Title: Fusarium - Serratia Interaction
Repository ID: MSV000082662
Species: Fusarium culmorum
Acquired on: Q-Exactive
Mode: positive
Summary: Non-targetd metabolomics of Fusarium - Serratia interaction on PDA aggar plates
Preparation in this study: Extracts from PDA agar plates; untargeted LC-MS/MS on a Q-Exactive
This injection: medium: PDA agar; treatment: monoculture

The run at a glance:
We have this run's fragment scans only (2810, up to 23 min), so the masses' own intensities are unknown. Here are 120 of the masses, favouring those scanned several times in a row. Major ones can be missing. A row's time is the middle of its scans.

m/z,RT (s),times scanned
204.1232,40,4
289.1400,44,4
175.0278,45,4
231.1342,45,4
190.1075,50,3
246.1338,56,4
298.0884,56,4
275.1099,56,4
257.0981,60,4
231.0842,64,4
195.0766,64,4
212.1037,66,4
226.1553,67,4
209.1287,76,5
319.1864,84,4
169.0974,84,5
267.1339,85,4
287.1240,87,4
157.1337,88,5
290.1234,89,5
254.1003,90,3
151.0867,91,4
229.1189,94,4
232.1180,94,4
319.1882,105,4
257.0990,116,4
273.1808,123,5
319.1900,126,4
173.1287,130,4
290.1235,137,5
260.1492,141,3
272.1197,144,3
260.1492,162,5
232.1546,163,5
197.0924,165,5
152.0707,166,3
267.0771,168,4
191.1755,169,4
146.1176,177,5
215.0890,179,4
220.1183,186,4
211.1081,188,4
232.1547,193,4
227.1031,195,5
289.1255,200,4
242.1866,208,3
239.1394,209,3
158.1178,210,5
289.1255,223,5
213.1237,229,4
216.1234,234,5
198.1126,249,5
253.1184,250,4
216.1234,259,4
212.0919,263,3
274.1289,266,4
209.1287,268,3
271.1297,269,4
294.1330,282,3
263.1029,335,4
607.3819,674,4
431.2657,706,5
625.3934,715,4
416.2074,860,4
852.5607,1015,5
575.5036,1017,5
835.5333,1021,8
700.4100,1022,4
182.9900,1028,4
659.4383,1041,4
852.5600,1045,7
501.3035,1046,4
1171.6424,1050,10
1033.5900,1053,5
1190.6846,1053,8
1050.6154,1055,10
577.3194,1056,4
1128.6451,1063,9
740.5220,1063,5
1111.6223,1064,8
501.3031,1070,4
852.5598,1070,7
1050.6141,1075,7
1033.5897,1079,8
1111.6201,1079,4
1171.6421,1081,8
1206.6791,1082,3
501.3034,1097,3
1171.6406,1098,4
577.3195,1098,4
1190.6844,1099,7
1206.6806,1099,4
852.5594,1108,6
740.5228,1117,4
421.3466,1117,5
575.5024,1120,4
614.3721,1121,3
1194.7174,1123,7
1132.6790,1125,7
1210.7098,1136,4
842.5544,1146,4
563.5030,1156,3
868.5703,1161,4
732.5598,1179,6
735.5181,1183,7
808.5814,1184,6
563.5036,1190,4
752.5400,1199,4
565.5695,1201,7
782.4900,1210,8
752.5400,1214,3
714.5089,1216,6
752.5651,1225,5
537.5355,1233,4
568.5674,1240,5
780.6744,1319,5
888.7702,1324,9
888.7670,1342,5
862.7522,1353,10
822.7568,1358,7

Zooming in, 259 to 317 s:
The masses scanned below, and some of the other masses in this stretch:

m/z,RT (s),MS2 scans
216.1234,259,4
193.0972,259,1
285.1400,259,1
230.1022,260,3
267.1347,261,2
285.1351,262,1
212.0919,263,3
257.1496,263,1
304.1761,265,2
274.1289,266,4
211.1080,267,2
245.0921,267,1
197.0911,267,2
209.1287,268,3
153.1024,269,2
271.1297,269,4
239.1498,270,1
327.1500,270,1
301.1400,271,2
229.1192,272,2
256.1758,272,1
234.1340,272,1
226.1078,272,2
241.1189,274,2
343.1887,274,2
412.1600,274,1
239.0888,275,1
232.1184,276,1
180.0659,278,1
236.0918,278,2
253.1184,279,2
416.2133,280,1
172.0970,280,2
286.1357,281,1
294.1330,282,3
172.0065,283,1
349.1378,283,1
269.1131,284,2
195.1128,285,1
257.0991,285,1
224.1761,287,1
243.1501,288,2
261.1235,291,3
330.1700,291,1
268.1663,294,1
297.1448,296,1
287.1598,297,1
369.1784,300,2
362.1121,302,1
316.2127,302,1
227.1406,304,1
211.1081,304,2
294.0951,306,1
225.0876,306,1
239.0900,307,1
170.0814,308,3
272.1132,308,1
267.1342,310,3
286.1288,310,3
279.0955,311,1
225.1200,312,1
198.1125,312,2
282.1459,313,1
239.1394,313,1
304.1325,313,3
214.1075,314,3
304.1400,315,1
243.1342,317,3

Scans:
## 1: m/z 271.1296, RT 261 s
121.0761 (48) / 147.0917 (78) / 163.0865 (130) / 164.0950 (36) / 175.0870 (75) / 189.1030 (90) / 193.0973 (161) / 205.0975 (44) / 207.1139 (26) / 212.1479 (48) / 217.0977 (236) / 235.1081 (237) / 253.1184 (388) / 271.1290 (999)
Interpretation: Ion C12H19N2O5+, likely [M+H]+ of C12H18N2O5; structure open.
Peaks:
- m/z 121.0761 C7H9N2+
- m/z 147.0917 C9H11N2+
- m/z 163.0865 C9H11N2O+
- m/z 175.0870 C10H11N2O+
- m/z 189.1030 C11H13N2O+
- m/z 193.0973 C10H13N2O2+ loss of C2H6O3
- m/z 205.0975 C11H13N2O2+
- m/z 207.1139 C11H15N2O2+ loss of CH2O2 + H2O
- m/z 217.0977 C12H13N2O2+ loss of 3 H2O
- m/z 235.1081 C12H15N2O3+ loss of 2 H2O
- m/z 253.1184 C12H17N2O4+ loss of H2O
- m/z 271.1290 C12H19N2O5+ (precursor)
Structure candidates for C12H18N2O5 [M+H]+, most likely first:
- OCC(O)C=Cc1cnc(CC(O)C(O)CO)cn1 0.27
- not listed 0.73

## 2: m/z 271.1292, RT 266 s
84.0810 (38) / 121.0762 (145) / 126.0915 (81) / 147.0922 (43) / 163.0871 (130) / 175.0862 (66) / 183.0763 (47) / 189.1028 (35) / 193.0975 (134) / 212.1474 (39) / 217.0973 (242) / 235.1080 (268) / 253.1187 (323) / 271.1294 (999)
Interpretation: Ion C12H19N2O5+, likely [M+H]+ of C12H18N2O5; structure open.
Peaks:
- m/z 84.0810 C5H10N+
- m/z 121.0762 C7H9N2+
- m/z 126.0915 C7H12NO+
- m/z 147.0922 C9H11N2+
- m/z 163.0871 C9H11N2O+
- m/z 175.0862 C10H11N2O+
- m/z 183.0763 C8H11N2O3+ loss of C4H8O2
- m/z 189.1028 C11H13N2O+
- m/z 193.0975 C10H13N2O2+ loss of C2H6O3
- m/z 217.0973 C12H13N2O2+ loss of 3 H2O
- m/z 235.1080 C12H15N2O3+ loss of 2 H2O
- m/z 253.1187 C12H17N2O4+ loss of H2O
- m/z 271.1294 C12H19N2O5+ (precursor)
Structure candidates for C12H18N2O5 [M+H]+, most likely first:
- OCC(O)C=Cc1cnc(CC(O)C(O)CO)cn1 0.10
- not listed 0.90

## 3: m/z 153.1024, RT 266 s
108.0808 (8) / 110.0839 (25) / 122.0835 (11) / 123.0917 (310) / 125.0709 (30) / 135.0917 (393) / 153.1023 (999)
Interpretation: Ion formula C8H13N2O+; adduct and structure open.
Peaks:
- m/z 123.0917 C7H11N2+ loss of CH2O
- m/z 125.0709 C6H9N2O+ loss of C2H4
- m/z 135.0917 C8H11N2+ loss of H2O
- m/z 153.1023 C8H13N2O+ (precursor)

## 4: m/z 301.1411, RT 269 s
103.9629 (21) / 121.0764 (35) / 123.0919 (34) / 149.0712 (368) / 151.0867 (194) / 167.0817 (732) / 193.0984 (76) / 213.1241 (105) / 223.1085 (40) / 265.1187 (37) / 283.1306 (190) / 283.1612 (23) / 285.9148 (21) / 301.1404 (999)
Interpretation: Ion formula probably C13H21N2O6+.
Peaks:
- m/z 121.0764 C7H9N2+
- m/z 123.0919 C7H11N2+
- m/z 149.0712 C8H9N2O+
- m/z 151.0867 C8H11N2O+
- m/z 167.0817 C8H11N2O2+
- m/z 213.1241 C10H17N2O3+ loss of C3H4O3
- m/z 223.1085 C11H15N2O3+ loss of C2H6O3
- m/z 265.1187 C13H17N2O4+ loss of 2 H2O
- m/z 301.1404 C13H21N2O6+ (precursor)

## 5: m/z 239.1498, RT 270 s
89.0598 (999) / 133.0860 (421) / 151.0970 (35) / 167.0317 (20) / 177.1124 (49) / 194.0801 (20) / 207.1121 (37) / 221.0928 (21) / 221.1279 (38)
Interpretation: Ion formula C10H23O6+; adduct and structure open. Likely class: Organooxygen compounds. Possibly formed in the source.
Peaks:
- m/z 89.0598 C4H9O2+
- m/z 133.0860 C6H13O3+
- m/z 177.1124 C8H17O4+ loss of C2H6O2

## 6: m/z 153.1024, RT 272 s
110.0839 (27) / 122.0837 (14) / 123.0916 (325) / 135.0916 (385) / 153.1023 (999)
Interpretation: Ion C8H13N2O+, likely [M+H]+ of C8H12N2O; structure open.
Peaks:
- m/z 123.0916 C7H11N2+ loss of CH2O
- m/z 135.0916 C8H11N2+ loss of H2O
- m/z 153.1023 C8H13N2O+ (precursor)

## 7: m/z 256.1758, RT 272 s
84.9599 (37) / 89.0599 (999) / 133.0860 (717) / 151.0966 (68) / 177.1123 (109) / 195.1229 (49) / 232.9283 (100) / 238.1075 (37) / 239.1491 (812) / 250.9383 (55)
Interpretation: Best structure, with high confidence: pentaethylene glycol, OCCOCCOCCOCCOCCO (C10H22O6, [M+NH4]+).
Peaks:
- m/z 89.0599 C4H9O2+ (*CCOCCO)
- m/z 133.0860 C6H13O3+ (*CCOCCOCCO)
- m/z 151.0966 C6H15O4+ (*OCCOCCOCCO)
- m/z 177.1123 C8H17O4+ (*CCOCCOCCOCCO)
- m/z 195.1229 C8H19O5+ (*OCCOCCOCCOCCO)
- m/z 239.1491 C10H23O6+ loss of NH3
Structure candidates for C10H22O6 [M+NH4]+, most likely first:
- pentaethylene glycol, OCCOCCOCCOCCOCCO 0.91
- not listed 0.09

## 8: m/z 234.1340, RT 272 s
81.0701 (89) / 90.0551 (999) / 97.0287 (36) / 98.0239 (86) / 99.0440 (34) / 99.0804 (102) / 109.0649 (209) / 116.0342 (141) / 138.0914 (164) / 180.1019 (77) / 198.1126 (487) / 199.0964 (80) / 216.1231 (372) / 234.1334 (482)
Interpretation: Ion C10H20NO5+, likely [M+H]+ of C10H19NO5; structure open.
Peaks:
- m/z 81.0701 C6H9+
- m/z 90.0551 C3H8NO2+
- m/z 98.0239 C4H4NO2+
- m/z 99.0804 C6H11O+
- m/z 109.0649 C7H9O+
- m/z 116.0342 C4H6NO3+
- m/z 138.0914 C8H12NO+
- m/z 180.1019 C10H14NO2+ loss of 3 H2O
- m/z 198.1126 C10H16NO3+ loss of 2 H2O
- m/z 199.0964 C10H15O4+ loss of H2O + NH3
- m/z 216.1231 C10H18NO4+ loss of H2O
- m/z 234.1334 C10H20NO5+ (precursor)
Structure candidates for C10H19NO5 [M+H]+, most likely first:
- CC(O)C(C)(C)C(O)C(=O)NCCC(=O)O 0.20
- CCC(C)(CO)C(O)C(=O)NCCC(=O)O (in silico) 0.10
- CC(C)(CCO)C(O)C(=O)NCCC(=O)O 0.03
- not listed 0.67

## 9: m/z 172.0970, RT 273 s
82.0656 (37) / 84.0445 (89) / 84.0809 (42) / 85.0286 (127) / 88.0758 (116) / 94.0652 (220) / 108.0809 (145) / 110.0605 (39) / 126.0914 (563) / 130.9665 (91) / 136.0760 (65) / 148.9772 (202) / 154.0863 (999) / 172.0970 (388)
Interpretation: Ion C8H14NO3+, likely [M+H]+ of C8H13NO3; structure open.
Peaks:
- m/z 84.0445 C4H6NO+ loss of C4H8O2
- m/z 84.0809 C5H10N+ loss of C3H4O3
- m/z 85.0286 C4H5O2+ loss of C4H9NO
- m/z 88.0758 C4H10NO+ loss of C4H4O2
- m/z 94.0652 C6H8N+ loss of C2H6O3
- m/z 108.0809 C7H10N+ loss of CH2O2 + H2O
- m/z 126.0914 C7H12NO+ loss of CH2O2
- m/z 136.0760 C8H10NO+ loss of 2 H2O
- m/z 154.0863 C8H12NO2+ loss of H2O
- m/z 172.0970 C8H14NO3+ (precursor)

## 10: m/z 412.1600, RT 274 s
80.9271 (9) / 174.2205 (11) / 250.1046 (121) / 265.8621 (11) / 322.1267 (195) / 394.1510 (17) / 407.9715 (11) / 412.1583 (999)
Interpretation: Tentative formulas, best first: C19H26NO9+ 0.77. If right, neutral C19H25NO9, [M+H]+.

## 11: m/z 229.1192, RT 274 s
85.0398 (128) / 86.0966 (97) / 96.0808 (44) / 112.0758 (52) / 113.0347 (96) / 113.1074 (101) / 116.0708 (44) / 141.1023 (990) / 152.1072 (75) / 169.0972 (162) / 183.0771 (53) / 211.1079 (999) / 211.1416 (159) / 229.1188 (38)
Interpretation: Ion C10H17N2O4+, likely [M+H]+ of C10H16N2O4; structure open.
Peaks:
- m/z 85.0398 C3H5N2O+
- m/z 86.0966 C5H12N+
- m/z 96.0808 C6H10N+
- m/z 112.0758 C6H10NO+
- m/z 113.0347 C4H5N2O2+
- m/z 113.1074 C6H13N2+
- m/z 116.0708 C5H10NO2+
- m/z 141.1023 C7H13N2O+ loss of C3H4O3
- m/z 152.1072 C9H14NO+ loss of CH3NO3
- m/z 169.0972 C8H13N2O2+ loss of C2H4O2
- m/z 183.0771 C8H11N2O3+ loss of C2H6O
- m/z 211.1079 C10H15N2O3+ loss of H2O
- m/z 229.1188 C10H17N2O4+ (precursor)
Structure candidates for C10H16N2O4 [M+H]+, most likely first:
- CC(C)CC1NC(=O)C(CC(=O)O)NC1=O 0.23
- not listed 0.77

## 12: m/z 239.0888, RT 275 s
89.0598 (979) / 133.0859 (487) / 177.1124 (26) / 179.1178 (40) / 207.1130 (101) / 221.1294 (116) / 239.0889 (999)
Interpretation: Ion formula C10H16NaO5+; adduct and structure open. This ion alone may not settle the call.
Peaks:
- m/z 89.0598 C4H9O2+
- m/z 133.0859 C6H13O3+
- m/z 239.0889 C10H16NaO5+ (precursor)

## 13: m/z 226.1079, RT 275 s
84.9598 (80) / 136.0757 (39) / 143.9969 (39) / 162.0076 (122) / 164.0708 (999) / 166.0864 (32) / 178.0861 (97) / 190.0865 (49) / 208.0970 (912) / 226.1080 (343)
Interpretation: Ion C11H16NO4+, likely [M+H]+ of C11H15NO4; structure open.
Peaks:
- m/z 164.0708 C9H10NO2+ loss of C2H6O2
- m/z 178.0861 C10H12NO2+ loss of CH4O2
- m/z 190.0865 C11H12NO2+ loss of 2 H2O
- m/z 208.0970 C11H14NO3+ loss of H2O
- m/z 226.1080 C11H16NO4+ (precursor)

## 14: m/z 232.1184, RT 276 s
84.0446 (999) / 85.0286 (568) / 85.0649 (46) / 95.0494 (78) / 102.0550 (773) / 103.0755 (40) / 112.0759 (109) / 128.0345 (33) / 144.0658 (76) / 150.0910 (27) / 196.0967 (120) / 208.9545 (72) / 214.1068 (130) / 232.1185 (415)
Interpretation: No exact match. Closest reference: Hopantenic acid, CC(C)(CO)C(O)C(=O)NCCCC(=O)O ([M+H]+ 234.1336), shifted by -2.0157 (-H2). Formula C10H17NO5, [M+H]+. Probably two fewer hydrogens (one more ring or double bond); the site is not known. The formula is firmer than the structure.
Peaks:
- m/z 84.0446 C4H6NO+
- m/z 85.0286 C4H5O2+
- m/z 85.0649 C5H9O+
- m/z 95.0494 C6H7O+
- m/z 102.0550 C4H8NO2+
- m/z 103.0755 C5H11O2+
- m/z 112.0759 C6H10NO+
- m/z 128.0345 C5H6NO3+
- m/z 150.0910 C9H12NO+
- m/z 196.0967 C10H14NO3+ loss of 2 H2O
- m/z 214.1068 C10H16NO4+ loss of H2O
- m/z 232.1185 C10H18NO5+ (precursor)

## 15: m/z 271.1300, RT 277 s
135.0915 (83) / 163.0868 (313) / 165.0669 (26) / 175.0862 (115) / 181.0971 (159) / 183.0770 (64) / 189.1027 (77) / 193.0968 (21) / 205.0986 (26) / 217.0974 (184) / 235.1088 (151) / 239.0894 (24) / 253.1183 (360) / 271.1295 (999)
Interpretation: Ion C12H19N2O5+, likely [M+H]+ of C12H18N2O5; structure open.
Peaks:
- m/z 135.0915 C8H11N2+
- m/z 163.0868 C9H11N2O+
- m/z 165.0669 C8H9N2O2+
- m/z 175.0862 C10H11N2O+
- m/z 181.0971 C9H13N2O2+ loss of C3H6O3
- m/z 183.0770 C8H11N2O3+ loss of C4H8O2
- m/z 189.1027 C11H13N2O+
- m/z 193.0968 C10H13N2O2+ loss of C2H6O3
- m/z 217.0974 C12H13N2O2+ loss of 3 H2O
- m/z 235.1088 C12H15N2O3+ loss of 2 H2O
- m/z 253.1183 C12H17N2O4+ loss of H2O
- m/z 271.1295 C12H19N2O5+ (precursor)
Structure candidates for C12H18N2O5 [M+H]+, most likely first:
- OCC(O)C=Cc1cnc(CC(O)C(O)CO)cn1 0.10
- not listed 0.90

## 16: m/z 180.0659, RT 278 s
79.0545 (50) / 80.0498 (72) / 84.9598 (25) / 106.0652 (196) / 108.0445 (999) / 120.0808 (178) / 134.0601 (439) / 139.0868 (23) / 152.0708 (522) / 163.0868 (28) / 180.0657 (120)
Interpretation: Ion formula C9H10NO3+; adduct and structure open.
Peaks:
- m/z 79.0545 C6H7+
- m/z 80.0498 C5H6N+
- m/z 106.0652 C7H8N+ loss of C2H2O3
- m/z 108.0445 C6H6NO+ loss of C3H4O2
- m/z 134.0601 C8H8NO+ loss of CH2O2
- m/z 152.0708 C8H10NO2+ loss of CO
- m/z 180.0657 C9H10NO3+ (precursor)
Structure candidates, most likely first:
- 2-[2-formyl-5-(hydroxymethyl)pyrrol-1-yl]propanoic acid, CC(C(=O)O)n1c(C=O)ccc1CO as [M+H-H2O]+ (in silico) 0.17
- CC1C(=O)OCc2ccc(C=O)n21 as [M+H]+ 0.04
- not listed 0.79

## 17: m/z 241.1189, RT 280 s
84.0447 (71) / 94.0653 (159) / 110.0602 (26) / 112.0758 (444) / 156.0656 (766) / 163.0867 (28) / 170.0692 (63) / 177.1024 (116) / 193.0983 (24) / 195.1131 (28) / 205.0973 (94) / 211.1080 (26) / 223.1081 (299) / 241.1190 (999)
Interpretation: Ion formula C11H17N2O4+; adduct and structure open. Possibly formed in the source.
Peaks:
- m/z 84.0447 C4H6NO+
- m/z 94.0653 C6H8N+
- m/z 112.0758 C6H10NO+
- m/z 156.0656 C7H10NO3+ loss of C4H7NO
- m/z 177.1024 C10H13N2O+ loss of CH2O2 + H2O
- m/z 205.0973 C11H13N2O2+ loss of 2 H2O
- m/z 223.1081 C11H15N2O3+ loss of H2O
- m/z 241.1190 C11H17N2O4+ (precursor)

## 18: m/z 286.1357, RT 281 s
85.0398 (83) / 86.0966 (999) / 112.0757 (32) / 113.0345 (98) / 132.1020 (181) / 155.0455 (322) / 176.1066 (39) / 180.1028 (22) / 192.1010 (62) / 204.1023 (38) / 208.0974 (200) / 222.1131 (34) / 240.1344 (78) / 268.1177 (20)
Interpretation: By mass alone: 132.1020 C6H14NO2+, 86.0966 C5H12N+, 85.0398 C3H5N2O+. Commonly read as 86.0966 (leucine or isoleucine immonium), though other structures fit.

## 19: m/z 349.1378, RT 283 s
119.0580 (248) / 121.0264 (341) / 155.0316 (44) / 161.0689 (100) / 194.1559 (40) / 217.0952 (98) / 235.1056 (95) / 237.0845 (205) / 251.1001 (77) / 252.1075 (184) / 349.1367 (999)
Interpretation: Ion formula probably C15H22N2NaO6+. This ion alone may not settle the call.
Peaks:
- m/z 119.0580 C5H8N2Na+
- m/z 121.0264 C5H6NaO2+
- m/z 155.0316 C5H8NaO4+
- m/z 161.0689 C7H10N2NaO+
- m/z 217.0952 C10H14N2NaO2+
- m/z 235.1056 C10H16N2NaO3+
- m/z 237.0845 C9H14N2NaO4+
- m/z 251.1001 C10H16N2NaO4+ loss of C5H6O2
- m/z 349.1367 C15H22N2NaO6+ (precursor)

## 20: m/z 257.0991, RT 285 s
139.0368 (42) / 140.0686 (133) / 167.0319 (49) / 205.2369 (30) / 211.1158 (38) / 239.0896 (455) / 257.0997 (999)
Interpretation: Ion formula probably C10H18NaO6+. A better scan would help confirm this.
Peaks:
- m/z 139.0368 C5H8NaO3+
- m/z 167.0319 C6H8NaO4+ loss of C4H10O2
- m/z 239.0896 C10H16NaO5+ loss of H2O
- m/z 257.0997 C10H18NaO6+ (precursor)

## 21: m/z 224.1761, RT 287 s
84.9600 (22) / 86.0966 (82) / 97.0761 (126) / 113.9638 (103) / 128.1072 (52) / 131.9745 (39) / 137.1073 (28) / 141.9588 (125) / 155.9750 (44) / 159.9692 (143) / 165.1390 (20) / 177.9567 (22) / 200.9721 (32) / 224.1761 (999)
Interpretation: By mass alone: 165.1390 C10H17N2+, 137.1073 C8H13N2+, 128.1072 C7H14NO+, 97.0761 C5H9N2+, 86.0966 C5H12N+. Commonly read as 86.0966 (leucine or isoleucine immonium), though other structures fit.

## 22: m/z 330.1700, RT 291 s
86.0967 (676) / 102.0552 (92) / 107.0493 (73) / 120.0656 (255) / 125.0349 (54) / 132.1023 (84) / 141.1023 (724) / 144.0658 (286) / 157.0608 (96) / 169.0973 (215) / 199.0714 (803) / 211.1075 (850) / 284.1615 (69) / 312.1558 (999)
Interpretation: Ion formula probably C19H24NO4+. The call may need more than this one scan. Some main peaks are unassigned, so the spectrum may be mixed.

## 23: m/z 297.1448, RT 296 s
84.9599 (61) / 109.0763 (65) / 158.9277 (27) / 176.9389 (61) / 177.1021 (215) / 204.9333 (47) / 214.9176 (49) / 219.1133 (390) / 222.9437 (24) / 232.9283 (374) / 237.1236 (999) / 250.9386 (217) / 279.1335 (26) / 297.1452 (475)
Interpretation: Ion C14H21N2O5+, likely [M+H]+ of C14H20N2O5; structure open.
Peaks:
- m/z 109.0763 C6H9N2+
- m/z 177.1021 C10H13N2O+
- m/z 219.1133 C12H15N2O2+ loss of C2H6O3
- m/z 237.1236 C12H17N2O3+ loss of C2H4O2
- m/z 297.1452 C14H21N2O5+ (precursor)

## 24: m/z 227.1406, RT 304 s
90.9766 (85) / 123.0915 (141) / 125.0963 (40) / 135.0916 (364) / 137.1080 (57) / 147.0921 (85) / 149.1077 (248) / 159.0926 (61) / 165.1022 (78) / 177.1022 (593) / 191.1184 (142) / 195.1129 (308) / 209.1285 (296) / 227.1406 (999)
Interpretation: Ion C11H19N2O3+, likely [M+H]+ of C11H18N2O3; structure open.
Peaks:
- m/z 123.0915 C7H11N2+
- m/z 135.0916 C8H11N2+ loss of C3H8O3
- m/z 137.1080 C8H13N2+ loss of C3H6O3
- m/z 147.0921 C9H11N2+
- m/z 149.1077 C9H13N2+ loss of C2H6O3
- m/z 159.0926 C10H11N2+
- m/z 165.1022 C9H13N2O+ loss of C2H6O2
- m/z 177.1022 C10H13N2O+
- m/z 191.1184 C11H15N2O+ loss of 2 H2O
- m/z 195.1129 C10H15N2O2+ loss of CH4O
- m/z 209.1285 C11H17N2O2+ loss of H2O
- m/z 227.1406 C11H19N2O3+ (precursor)

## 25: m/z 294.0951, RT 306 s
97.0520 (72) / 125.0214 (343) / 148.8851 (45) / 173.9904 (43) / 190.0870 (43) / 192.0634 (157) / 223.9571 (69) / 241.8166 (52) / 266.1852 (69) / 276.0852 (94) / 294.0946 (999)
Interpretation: Ion formula probably C12H17NNaO6+.
Peaks:
- m/z 125.0214 C4H6NaO3+
- m/z 190.0870 C11H12NO2+
- m/z 192.0634 C8H11NNaO3+
- m/z 276.0852 C12H15NNaO5+ loss of H2O
- m/z 294.0946 C12H17NNaO6+ (precursor)

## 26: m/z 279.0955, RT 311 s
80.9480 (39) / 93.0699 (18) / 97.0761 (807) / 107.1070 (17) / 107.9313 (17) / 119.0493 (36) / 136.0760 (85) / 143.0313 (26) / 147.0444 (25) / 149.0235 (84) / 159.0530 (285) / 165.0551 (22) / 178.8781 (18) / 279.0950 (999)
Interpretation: Ion formula probably C11H16N2NaO5+. This ion alone may not settle the call.
Peaks:
- m/z 97.0761 C5H9N2+
- m/z 119.0493 C8H7O+
- m/z 136.0760 C8H10NO+
- m/z 149.0235 C8H5O3+
- m/z 159.0530 C7H8N2NaO+
- m/z 279.0950 C11H16N2NaO5+ (precursor)

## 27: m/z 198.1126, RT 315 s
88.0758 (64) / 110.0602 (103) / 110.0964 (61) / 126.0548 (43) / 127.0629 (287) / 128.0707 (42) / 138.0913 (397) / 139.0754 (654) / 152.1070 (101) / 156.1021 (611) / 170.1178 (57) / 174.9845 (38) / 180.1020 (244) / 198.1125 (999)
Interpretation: Ion C10H16NO3+, likely [M+H]+ of C10H15NO3; structure open.
Peaks:
- m/z 88.0758 C4H10NO+
- m/z 110.0602 C6H8NO+ loss of C4H8O2
- m/z 110.0964 C7H12N+ loss of C3H4O3
- m/z 126.0548 C6H8NO2+ loss of C4H8O
- m/z 128.0707 C6H10NO2+ loss of C4H6O
- m/z 138.0913 C8H12NO+ loss of C2H4O2
- m/z 139.0754 C8H11O2+ loss of C2H5NO
- m/z 152.1070 C9H14NO+ loss of CH2O2
- m/z 156.1021 C8H14NO2+ loss of C2H2O
- m/z 170.1178 C9H16NO2+ loss of CO
- m/z 180.1020 C10H14NO2+ loss of H2O
- m/z 198.1125 C10H16NO3+ (precursor)

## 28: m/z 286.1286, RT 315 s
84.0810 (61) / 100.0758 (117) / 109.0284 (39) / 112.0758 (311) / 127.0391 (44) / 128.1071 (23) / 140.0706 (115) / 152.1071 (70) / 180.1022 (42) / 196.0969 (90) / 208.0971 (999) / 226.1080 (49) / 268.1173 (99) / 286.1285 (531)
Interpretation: Ion formula C13H20NO6+; adduct and structure open.
Peaks:
- m/z 84.0810 C5H10N+
- m/z 100.0758 C5H10NO+
- m/z 112.0758 C6H10NO+
- m/z 127.0391 C6H7O3+
- m/z 140.0706 C7H10NO2+
- m/z 152.1071 C9H14NO+
- m/z 180.1022 C10H14NO2+
- m/z 196.0969 C10H14NO3+ loss of C3H6O3
- m/z 208.0971 C11H14NO3+ loss of C2H6O3
- m/z 226.1080 C11H16NO4+ loss of C2H4O2
- m/z 268.1173 C13H18NO5+ loss of H2O
- m/z 286.1285 C13H20NO6+ (precursor)

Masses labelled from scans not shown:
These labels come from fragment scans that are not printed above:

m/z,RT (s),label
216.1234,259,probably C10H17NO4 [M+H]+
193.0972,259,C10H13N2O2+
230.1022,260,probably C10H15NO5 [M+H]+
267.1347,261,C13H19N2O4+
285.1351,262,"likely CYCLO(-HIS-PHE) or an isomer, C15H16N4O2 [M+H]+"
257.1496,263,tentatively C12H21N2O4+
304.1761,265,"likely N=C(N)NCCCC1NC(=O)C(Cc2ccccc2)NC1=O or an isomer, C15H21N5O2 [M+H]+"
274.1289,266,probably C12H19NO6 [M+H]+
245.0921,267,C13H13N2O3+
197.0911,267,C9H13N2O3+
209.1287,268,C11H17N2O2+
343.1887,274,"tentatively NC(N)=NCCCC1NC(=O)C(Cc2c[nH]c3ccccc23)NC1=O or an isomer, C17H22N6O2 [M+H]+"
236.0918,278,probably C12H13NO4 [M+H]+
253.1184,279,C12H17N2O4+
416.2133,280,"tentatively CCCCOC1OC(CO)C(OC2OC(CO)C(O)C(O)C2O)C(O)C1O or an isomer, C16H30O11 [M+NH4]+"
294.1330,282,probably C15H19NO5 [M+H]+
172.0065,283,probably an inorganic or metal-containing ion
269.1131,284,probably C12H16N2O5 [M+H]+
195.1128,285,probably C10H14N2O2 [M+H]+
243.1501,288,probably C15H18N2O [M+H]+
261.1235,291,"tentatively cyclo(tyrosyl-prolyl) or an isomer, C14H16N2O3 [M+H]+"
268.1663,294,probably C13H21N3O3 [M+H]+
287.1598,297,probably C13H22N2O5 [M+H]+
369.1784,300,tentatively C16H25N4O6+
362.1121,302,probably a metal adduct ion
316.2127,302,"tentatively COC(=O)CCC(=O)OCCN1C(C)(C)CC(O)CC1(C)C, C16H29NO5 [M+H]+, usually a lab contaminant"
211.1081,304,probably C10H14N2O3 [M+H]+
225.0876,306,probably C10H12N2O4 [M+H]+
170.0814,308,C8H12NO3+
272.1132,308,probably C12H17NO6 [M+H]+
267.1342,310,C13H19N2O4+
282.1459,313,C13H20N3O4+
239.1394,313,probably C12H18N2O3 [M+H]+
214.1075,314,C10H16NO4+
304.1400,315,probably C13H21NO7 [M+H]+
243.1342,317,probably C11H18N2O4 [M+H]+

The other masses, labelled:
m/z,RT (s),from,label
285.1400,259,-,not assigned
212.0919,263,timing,probably [M+H-H2O]+ of the molecule that gives 230.1022 (C10H15NO5)
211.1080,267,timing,probably [M+H-H2O]+ of the molecule that gives 229.1192 (C10H16N2O4)
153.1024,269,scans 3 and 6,probably C8H12N2O [M+H]+
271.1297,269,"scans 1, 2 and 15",probably C12H18N2O5 [M+H]+
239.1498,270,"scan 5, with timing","probably [M+H]+ of the molecule that gives 256.1758 (pentaethylene glycol), usually a lab contaminant"
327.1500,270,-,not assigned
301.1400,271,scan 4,tentatively C13H21N2O6+
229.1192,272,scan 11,probably C10H16N2O4 [M+H]+
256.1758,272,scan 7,"pentaethylene glycol, C10H22O6 [M+NH4]+, usually a lab contaminant"
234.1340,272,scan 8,probably C10H19NO5 [M+H]+
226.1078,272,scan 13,probably C11H15NO4 [M+H]+
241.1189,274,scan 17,C11H17N2O4+
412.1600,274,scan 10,not assigned
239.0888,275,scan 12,probably C10H16NaO5+
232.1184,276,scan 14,probably C10H17NO5 [M+H]+
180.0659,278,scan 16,C9H10NO3+
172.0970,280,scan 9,probably C8H13NO3 [M+H]+
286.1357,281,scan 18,not assigned
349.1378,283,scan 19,tentatively C15H22N2NaO6+
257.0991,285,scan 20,tentatively C10H18NaO6+
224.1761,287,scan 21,not assigned
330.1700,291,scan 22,tentatively C19H24NO4+ (the spectrum may be mixed)
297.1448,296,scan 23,probably C14H20N2O5 [M+H]+
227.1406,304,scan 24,probably C11H18N2O3 [M+H]+
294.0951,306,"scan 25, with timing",probably [M+Na]+ of the molecule that gives 272.1132 (C12H17NO6)
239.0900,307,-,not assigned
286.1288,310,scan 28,C13H20NO6+
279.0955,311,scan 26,tentatively C11H16N2NaO5+
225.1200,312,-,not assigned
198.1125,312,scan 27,probably C10H15NO3 [M+H]+
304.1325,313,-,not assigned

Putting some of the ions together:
- At 260 s, 2 masses probably come from one molecule, C10H15NO5: 230.1022 [M+H]+ and 212.0919 [M+H-H2O]+.
- At 272 s, 2 masses probably come from one molecule, C10H16N2O4: 229.1192 [M+H]+ and 211.1080 [M+H-H2O]+.
- At 272 s, 2 masses probably come from one molecule, pentaethylene glycol (C10H22O6), usually a lab contaminant: 256.1758 [M+NH4]+ and 239.1498 [M+H]+.
- At 308 s, 2 masses probably come from one molecule, C12H17NO6: 272.1132 [M+H]+ and 294.0951 [M+Na]+.